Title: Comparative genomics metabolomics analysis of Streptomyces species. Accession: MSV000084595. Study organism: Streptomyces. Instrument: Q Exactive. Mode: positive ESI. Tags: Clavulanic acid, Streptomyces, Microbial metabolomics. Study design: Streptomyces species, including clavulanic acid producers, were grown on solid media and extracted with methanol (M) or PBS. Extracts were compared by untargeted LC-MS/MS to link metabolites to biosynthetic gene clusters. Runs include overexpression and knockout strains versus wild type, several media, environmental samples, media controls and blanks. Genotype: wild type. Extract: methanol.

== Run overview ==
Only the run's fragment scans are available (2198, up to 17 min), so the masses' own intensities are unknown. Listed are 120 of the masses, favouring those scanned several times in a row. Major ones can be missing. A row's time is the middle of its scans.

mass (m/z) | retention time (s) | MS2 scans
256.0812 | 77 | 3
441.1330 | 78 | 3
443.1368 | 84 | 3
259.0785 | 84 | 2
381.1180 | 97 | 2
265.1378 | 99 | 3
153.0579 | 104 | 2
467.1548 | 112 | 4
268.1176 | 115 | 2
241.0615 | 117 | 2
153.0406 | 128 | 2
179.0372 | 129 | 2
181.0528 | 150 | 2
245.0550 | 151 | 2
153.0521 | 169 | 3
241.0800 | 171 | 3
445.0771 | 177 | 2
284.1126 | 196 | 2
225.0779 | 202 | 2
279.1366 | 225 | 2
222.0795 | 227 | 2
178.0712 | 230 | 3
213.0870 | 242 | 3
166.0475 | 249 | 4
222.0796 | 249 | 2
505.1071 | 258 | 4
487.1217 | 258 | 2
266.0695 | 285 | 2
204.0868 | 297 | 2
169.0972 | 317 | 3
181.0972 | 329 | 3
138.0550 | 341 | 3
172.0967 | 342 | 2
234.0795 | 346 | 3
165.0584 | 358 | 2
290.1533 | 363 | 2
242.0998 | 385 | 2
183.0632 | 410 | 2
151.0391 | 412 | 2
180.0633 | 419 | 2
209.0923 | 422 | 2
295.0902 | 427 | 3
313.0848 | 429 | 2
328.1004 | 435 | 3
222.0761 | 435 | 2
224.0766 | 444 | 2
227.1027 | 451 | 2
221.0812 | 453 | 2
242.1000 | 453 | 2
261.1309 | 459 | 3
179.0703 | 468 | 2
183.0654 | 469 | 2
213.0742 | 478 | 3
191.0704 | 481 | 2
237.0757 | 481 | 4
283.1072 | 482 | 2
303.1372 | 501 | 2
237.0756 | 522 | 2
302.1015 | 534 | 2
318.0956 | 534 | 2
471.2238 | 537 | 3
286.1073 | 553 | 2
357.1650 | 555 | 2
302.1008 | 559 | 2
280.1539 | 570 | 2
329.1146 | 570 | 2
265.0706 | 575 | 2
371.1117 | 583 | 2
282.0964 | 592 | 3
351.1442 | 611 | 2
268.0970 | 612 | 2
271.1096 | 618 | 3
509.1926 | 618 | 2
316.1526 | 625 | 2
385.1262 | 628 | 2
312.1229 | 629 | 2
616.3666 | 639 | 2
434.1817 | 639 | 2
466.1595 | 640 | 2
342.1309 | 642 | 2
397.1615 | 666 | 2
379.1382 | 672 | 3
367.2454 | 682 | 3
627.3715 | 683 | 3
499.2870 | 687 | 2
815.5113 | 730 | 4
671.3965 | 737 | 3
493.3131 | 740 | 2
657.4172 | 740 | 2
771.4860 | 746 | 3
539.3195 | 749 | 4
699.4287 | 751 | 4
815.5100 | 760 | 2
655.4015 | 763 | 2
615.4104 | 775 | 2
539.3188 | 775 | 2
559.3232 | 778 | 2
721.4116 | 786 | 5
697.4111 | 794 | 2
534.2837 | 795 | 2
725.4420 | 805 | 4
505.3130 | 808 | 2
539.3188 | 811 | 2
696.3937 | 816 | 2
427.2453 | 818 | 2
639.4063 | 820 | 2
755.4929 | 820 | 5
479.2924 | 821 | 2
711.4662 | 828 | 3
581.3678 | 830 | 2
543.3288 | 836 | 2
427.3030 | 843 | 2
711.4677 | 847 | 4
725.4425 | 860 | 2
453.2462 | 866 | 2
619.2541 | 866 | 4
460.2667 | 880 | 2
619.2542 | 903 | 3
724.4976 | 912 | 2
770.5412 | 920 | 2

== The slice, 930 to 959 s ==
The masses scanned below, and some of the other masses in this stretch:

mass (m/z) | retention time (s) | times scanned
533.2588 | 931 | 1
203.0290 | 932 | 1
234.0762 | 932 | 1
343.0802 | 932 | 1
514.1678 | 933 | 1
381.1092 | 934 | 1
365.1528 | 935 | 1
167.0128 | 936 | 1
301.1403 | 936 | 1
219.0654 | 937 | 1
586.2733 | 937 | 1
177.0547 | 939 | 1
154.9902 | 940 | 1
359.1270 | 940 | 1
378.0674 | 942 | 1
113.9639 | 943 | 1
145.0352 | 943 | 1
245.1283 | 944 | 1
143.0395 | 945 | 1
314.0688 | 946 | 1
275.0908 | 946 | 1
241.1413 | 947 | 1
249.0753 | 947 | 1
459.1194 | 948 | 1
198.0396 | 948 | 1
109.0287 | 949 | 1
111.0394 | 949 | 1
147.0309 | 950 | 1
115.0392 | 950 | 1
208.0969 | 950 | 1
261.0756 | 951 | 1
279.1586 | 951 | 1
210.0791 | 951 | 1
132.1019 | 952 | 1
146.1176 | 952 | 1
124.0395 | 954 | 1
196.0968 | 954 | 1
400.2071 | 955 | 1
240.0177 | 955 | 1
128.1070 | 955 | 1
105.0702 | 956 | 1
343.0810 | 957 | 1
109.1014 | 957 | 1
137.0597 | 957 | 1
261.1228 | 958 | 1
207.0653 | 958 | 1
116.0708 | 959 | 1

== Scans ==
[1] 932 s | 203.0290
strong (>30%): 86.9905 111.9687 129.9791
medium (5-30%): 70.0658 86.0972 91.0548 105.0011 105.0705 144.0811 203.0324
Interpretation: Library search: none. No formula scored well.

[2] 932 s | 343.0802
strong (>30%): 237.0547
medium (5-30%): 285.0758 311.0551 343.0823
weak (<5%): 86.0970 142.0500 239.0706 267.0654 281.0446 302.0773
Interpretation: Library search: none. Tentative formulas, best first: C12H16N4O6P+, score 0.23; C10H19N2O9S+, score 0.16; C13H16ClN4O5+, score 0.09. Precursor loses CH4O to 311.0551.

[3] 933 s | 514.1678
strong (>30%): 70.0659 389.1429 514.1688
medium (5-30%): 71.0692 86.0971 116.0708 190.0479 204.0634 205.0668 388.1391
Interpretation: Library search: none. No formula scored well. By mass alone: 116.0708 C5H10NO2+, 86.0971 C5H12N+, 70.0659 C4H8N+. Commonly read as 86.0971 (leucine or isoleucine immonium), 70.0659 (proline immonium), though other structures fit.

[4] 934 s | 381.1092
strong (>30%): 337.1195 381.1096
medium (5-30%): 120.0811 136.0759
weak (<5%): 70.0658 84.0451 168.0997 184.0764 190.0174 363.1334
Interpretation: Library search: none. No formula scored well. Precursor loses CO2 to 337.1195. By mass alone: 136.0759 C8H10NO+, 120.0811 C8H10N+, 70.0658 C4H8N+. Commonly read as 136.0759 (tyrosine immonium), though other structures fit.

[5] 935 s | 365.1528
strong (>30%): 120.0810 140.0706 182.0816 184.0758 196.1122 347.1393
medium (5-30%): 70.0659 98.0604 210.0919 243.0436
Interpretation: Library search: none. Tentative formulas, best first: C18H25N2O4S+, score 0.84. The first would be C18H24N2O4S as [M+H]+. Under C18H25N2O4S+: assigned product ions: 243.0436 C9H11N2O4S+, 210.0919 C14H12NO+, 196.1122 C14H14N+, 184.0758 C12H10NO+, 182.0816 C9H12NO3+, 140.0706 C7H10NO2+, 120.0810 C8H10N+, 98.0604 C5H8NO+, 70.0659 C4H8N+.

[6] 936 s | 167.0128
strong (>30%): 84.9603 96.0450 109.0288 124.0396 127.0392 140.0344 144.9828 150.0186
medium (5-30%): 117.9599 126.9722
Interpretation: Reads as inorganic or metal-containing ion. This scan alone may not settle the call. (p = 0.78)

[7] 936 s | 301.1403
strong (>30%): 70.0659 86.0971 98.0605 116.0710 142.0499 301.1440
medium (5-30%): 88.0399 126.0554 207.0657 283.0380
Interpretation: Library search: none. No formula scored well. Precursor loses C8H13NO5 to 98.0605. By mass alone: 142.0499 C6H8NO3+, 126.0554 C6H8NO2+, 116.0710 C5H10NO2+, 98.0605 C5H8NO+, 88.0399 C3H6NO2+, 86.0971 C5H12N+, 70.0659 C4H8N+. Commonly read as 86.0971 (leucine or isoleucine immonium), 70.0659 (proline immonium), though other structures fit.

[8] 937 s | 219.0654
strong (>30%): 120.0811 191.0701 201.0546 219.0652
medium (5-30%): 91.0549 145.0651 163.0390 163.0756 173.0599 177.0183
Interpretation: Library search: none. No formula scored well. Precursor loses H2O to 201.0546, CO to 191.0701, CH2O2 to 173.0599, C2H2O3 to 145.0651. By mass alone: 91.0549 C7H7+. Commonly read as 91.0549 (benzyl or tropylium), though other structures fit.

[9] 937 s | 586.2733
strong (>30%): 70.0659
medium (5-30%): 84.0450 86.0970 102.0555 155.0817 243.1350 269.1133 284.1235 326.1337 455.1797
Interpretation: C25H40N5O11+; most likely C25H39N5O11 as [M+H]+. No structure assigned. (p = 0.97). Likely class: Carboxylic acids and derivatives.
Annotated peaks:
- 269.1133 C12H17N2O5+
- 243.1350 C11H19N2O4+
- 155.0817 C7H11N2O2+
- 102.0555 C4H8NO2+
- 86.0970 C5H12N+
- 84.0450 C4H6NO+
- 70.0659 C4H8N+

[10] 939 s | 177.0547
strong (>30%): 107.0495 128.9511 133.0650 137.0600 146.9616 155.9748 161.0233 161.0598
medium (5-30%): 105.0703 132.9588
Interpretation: The ion is C10H9O3+. (p = 1.00).
Annotated peaks:
- 161.0233 C9H5O3+ loss of CH4
- 133.0650 C9H9O+ loss of CO2
- 107.0495 C7H7O+ loss of C3H2O2
- 105.0703 C8H9+ loss of C2O3
Candidates for C10H10O4 [M+H-H2O]+, with the chance of each:
- Piperonyl acetate, CC(=O)OCc1ccc2c(c1)OCO2 0.12
- none of these 0.88

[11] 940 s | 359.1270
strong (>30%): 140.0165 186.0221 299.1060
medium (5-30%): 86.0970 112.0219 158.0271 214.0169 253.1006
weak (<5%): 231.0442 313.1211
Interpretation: C15H23N2O6S+; most likely C15H22N2O6S as [M+H]+. No structure assigned. (p = 0.90). Likely class: Carboxylic acids and derivatives.
Annotated peaks:
- 299.1060 C13H19N2O4S+ loss of C2H4O2
- 253.1006 C12H17N2O2S+ loss of C3H6O4
- 231.0442 C8H11N2O4S+ loss of C7H12O2
- 214.0169 C8H8NO4S+ loss of C7H15NO2
- 186.0221 C7H8NO3S+ loss of C8H15NO3
- 158.0271 C6H8NO2S+
- 140.0165 C6H6NOS+
- 112.0219 C5H6NS+
- 86.0970 C5H12N+

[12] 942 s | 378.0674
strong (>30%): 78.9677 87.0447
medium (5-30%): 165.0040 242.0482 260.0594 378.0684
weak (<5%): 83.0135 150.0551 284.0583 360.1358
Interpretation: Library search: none. Tentative formulas, best first: C14H20NO7S2+, score 0.10. By mass alone: 87.0447 C4H7O2+.

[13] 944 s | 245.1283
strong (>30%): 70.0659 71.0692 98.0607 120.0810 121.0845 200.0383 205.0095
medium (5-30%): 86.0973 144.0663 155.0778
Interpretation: The ion is C14H17N2O2+. Much of the strong signal is not assigned to this ion.

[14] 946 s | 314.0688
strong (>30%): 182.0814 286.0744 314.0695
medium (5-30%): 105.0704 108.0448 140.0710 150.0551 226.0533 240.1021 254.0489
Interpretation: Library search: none. Tentative formulas, best first: C13H16NO6S+, score 0.89. The first would be C13H15NO6S as [M+H]+. Under C13H16NO6S+: fragment formulas: 286.0744 C12H16NO5S+, 254.0489 C11H12NO4S+, 226.0533 C10H12NO3S+, 182.0814 C9H12NO3+, 150.0551 C8H8NO2+, 140.0710 C7H10NO2+, 108.0448 C6H6NO+, 105.0704 C8H9+. Precursor loses CO to 286.0744, C2H4O2 to 254.0489.

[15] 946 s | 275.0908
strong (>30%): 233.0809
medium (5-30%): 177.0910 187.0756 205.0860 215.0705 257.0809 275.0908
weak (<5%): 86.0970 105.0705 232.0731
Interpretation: The ion is C15H15O5+. (p = 1.00).
Annotated peaks:
- 275.0908 C15H15O5+ (precursor)
- 257.0809 C15H13O4+ loss of H2O
- 233.0809 C13H13O4+ loss of C2H2O
- 215.0705 C13H11O3+ loss of C2H4O2
- 205.0860 C12H13O3+ loss of C3H2O2
- 187.0756 C12H11O2+ loss of C3H4O3
- 177.0910 C11H13O2+ loss of C4H2O3
- 105.0705 C8H9+ loss of C7H6O5

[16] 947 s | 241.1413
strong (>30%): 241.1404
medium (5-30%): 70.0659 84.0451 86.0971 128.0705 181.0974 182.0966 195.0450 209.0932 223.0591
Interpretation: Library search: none. No formula scored well. By mass alone: 86.0971 C5H12N+. Commonly read as 86.0971 (leucine or isoleucine immonium), though other structures fit.

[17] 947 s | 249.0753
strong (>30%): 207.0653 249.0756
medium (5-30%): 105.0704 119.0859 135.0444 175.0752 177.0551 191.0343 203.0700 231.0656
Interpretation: C13H13O5+; most likely C13H12O5 as [M+H]+. No structure assigned. (p = 0.82).
Annotated peaks:
- 249.0756 C13H13O5+ (precursor)
- 231.0656 C13H11O4+ loss of H2O
- 207.0653 C11H11O4+ loss of C2H2O
- 203.0700 C12H11O3+ loss of CH2O2
- 191.0343 C10H7O4+ loss of C3H6O
- 177.0551 C10H9O3+ loss of C3H4O2
- 175.0752 C11H11O2+ loss of C2H2O3
- 135.0444 C8H7O2+ loss of C5H6O3
- 119.0859 C9H11+ loss of C4H2O5
- 105.0704 C8H9+ loss of C5H4O5

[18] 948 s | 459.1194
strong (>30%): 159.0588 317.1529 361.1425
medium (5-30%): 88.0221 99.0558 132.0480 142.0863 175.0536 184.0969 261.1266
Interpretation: C15H28N2O10PS+; most likely C15H27N2O10PS as [M+H]+. No structure assigned. (p = 0.99). Likely class: Carboxylic acids and derivatives.
Annotated peaks:
- 361.1425 C15H25N2O6S+ loss of H3PO4
- 317.1529 C14H25N2O4S+ loss of CH3O6P
- 184.0969 C9H14NO3+
- 175.0536 C6H11N2O2S+
- 159.0588 C6H11N2OS+
- 142.0863 C7H12NO2+
- 132.0480 C5H10NOS+
- 99.0558 C4H7N2O+
- 88.0221 C3H6NS+
Candidates for C15H27N2O10PS [M+H]+, with the chance of each:
- CC(C(=O)O)C(=O)SCCNC(=O)CCNC(=O)C(O)C(C)(C)COP(=O)(O)O 0.13
- none of these 0.87

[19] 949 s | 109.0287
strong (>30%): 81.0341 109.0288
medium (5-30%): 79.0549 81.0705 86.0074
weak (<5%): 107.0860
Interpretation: The ion is C6H5O2+. (p = 1.00).
Annotated peaks:
- 109.0288 C6H5O2+ (precursor)
- 81.0341 C5H5O+ loss of CO
Candidates, with the chance of each:
- 1,4-benzoquinone, O=C1C=CC(=O)C=C1 as [M+H]+ 0.23
- 1,2-Benzoquinone, O=C1C=CC=CC1=O as [M+H]+ 0.15
- 5-Hydroxymethyl-2-furancarboxaldehyde, O=Cc1ccc(CO)o1 as [M+H-H2O]+ 0.14
- Pyrogallol, Oc1cccc(O)c1O as [M+H-H2O]+ 0.04
- Hydroxyquinol, Oc1ccc(O)c(O)c1 as [M+H-H2O]+ 0.03
- none of these 0.41

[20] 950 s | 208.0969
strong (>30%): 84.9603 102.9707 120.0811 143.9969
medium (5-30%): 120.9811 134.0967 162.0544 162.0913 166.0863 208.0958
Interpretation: [M+H]+ of C11H13NO3, probably N-acetylphenylalanine, CC(=O)NC(Cc1ccccc1)C(=O)O. Much of the strong signal is not assigned to this ion.

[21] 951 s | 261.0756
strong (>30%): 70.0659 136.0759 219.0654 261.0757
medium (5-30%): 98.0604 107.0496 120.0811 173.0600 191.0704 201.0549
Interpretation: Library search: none. Tentative formulas, best first: C8H14N4O4P+, score 0.14. Precursor loses C2H2O to 219.0654, C2H4O2 to 201.0549. By mass alone: 107.0496 C7H7O+, 98.0604 C5H8NO+, 70.0659 C4H8N+. Commonly read as 70.0659 (proline immonium), though other structures fit.

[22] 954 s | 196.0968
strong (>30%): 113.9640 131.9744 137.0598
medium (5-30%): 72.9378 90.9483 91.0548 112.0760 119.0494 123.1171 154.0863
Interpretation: C10H14NO3+; most likely C10H13NO3 as [M+H]+. No structure assigned. (p = 0.94).
Annotated peaks:
- 154.0863 C8H12NO2+ loss of C2H2O
- 137.0598 C8H9O2+ loss of C2H5NO
- 119.0494 C8H7O+ loss of C2H7NO2
- 112.0760 C6H10NO+ loss of C4H4O2
- 91.0548 C7H7+ loss of C3H7NO3

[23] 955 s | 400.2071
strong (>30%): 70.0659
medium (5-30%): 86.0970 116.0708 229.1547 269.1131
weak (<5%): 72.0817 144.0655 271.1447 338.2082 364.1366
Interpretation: C18H30N3O7+; most likely C18H29N3O7 as [M+H]+. No structure assigned. (p = 0.94). Likely class: Carboxylic acids and derivatives.
Annotated peaks:
- 269.1131 C12H17N2O5+ loss of C6H13NO2
- 229.1547 C11H21N2O3+ loss of C7H9NO4
- 116.0708 C5H10NO2+
- 86.0970 C5H12N+
- 70.0659 C4H8N+

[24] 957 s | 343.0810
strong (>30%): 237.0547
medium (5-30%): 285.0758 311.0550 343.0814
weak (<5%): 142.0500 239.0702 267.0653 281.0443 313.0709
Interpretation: Best formula C18H14O7 as [M+H]+; not identified further.
Annotated peaks:
- 343.0814 C18H15O7+ (precursor)
- 311.0550 C17H11O6+ loss of CH4O
- 285.0758 C16H13O5+ loss of C2H2O2
- 281.0443 C16H9O5+ loss of C2H6O2
- 237.0547 C15H9O3+ loss of C3H6O4

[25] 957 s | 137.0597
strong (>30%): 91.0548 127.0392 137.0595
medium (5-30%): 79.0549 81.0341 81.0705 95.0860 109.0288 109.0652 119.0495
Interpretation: The ion is C8H9O2+. (p = 1.00).
Annotated peaks:
- 137.0595 C8H9O2+ (precursor)
- 119.0495 C8H7O+ loss of H2O
- 109.0652 C7H9O+ loss of CO
- 109.0288 C6H5O2+ loss of C2H4
- 91.0548 C7H7+ loss of CH2O2
- 81.0705 C6H9+ loss of C2O2
- 81.0341 C5H5O+ loss of C3H4O
- 79.0549 C6H7+ loss of C2H2O2

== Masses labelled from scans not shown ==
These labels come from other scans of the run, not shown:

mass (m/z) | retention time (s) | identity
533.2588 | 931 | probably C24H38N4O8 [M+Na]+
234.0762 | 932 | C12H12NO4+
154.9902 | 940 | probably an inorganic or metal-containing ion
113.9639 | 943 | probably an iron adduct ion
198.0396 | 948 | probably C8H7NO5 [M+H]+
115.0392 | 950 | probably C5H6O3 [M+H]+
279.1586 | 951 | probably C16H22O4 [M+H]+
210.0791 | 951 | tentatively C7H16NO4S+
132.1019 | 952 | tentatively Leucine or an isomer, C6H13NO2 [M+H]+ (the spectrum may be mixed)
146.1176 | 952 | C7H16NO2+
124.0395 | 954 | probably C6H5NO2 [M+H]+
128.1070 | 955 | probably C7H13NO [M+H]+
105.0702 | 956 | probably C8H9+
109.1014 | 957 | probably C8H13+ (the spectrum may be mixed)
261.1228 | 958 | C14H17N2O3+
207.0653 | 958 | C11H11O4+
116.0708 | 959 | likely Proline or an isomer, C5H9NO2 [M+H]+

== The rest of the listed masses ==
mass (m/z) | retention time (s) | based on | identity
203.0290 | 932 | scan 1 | unknown
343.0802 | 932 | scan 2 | unknown
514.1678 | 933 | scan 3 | unknown
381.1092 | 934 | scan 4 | unknown
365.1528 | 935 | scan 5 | unknown
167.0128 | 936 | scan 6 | probably an inorganic or metal-containing ion
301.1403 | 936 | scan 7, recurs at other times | unknown (perhaps background, or a peak's tail)
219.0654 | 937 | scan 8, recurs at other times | unknown (perhaps background, or a peak's tail)
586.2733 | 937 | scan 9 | probably C25H39N5O11 [M+H]+
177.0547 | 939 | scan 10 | C10H9O3+
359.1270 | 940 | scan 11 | probably C15H22N2O6S [M+H]+
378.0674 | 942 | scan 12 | unknown
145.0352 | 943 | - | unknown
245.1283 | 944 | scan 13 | probably C14H17N2O2+ (the spectrum may be mixed)
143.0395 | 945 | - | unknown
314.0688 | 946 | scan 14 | unknown
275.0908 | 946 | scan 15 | C15H15O5+
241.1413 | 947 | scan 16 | unknown
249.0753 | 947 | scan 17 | probably C13H12O5 [M+H]+
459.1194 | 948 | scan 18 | probably C15H27N2O10PS [M+H]+
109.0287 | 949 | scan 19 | C6H5O2+
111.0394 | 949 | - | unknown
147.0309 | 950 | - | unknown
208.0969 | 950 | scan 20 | likely N-acetylphenylalanine, C11H13NO3 [M+H]+ (the spectrum may be mixed)
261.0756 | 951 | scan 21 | unknown
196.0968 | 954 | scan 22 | probably C10H13NO3 [M+H]+
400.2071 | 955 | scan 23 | probably C18H29N3O7 [M+H]+
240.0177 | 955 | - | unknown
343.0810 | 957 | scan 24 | probably C18H14O7 [M+H]+
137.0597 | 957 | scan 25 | C8H9O2+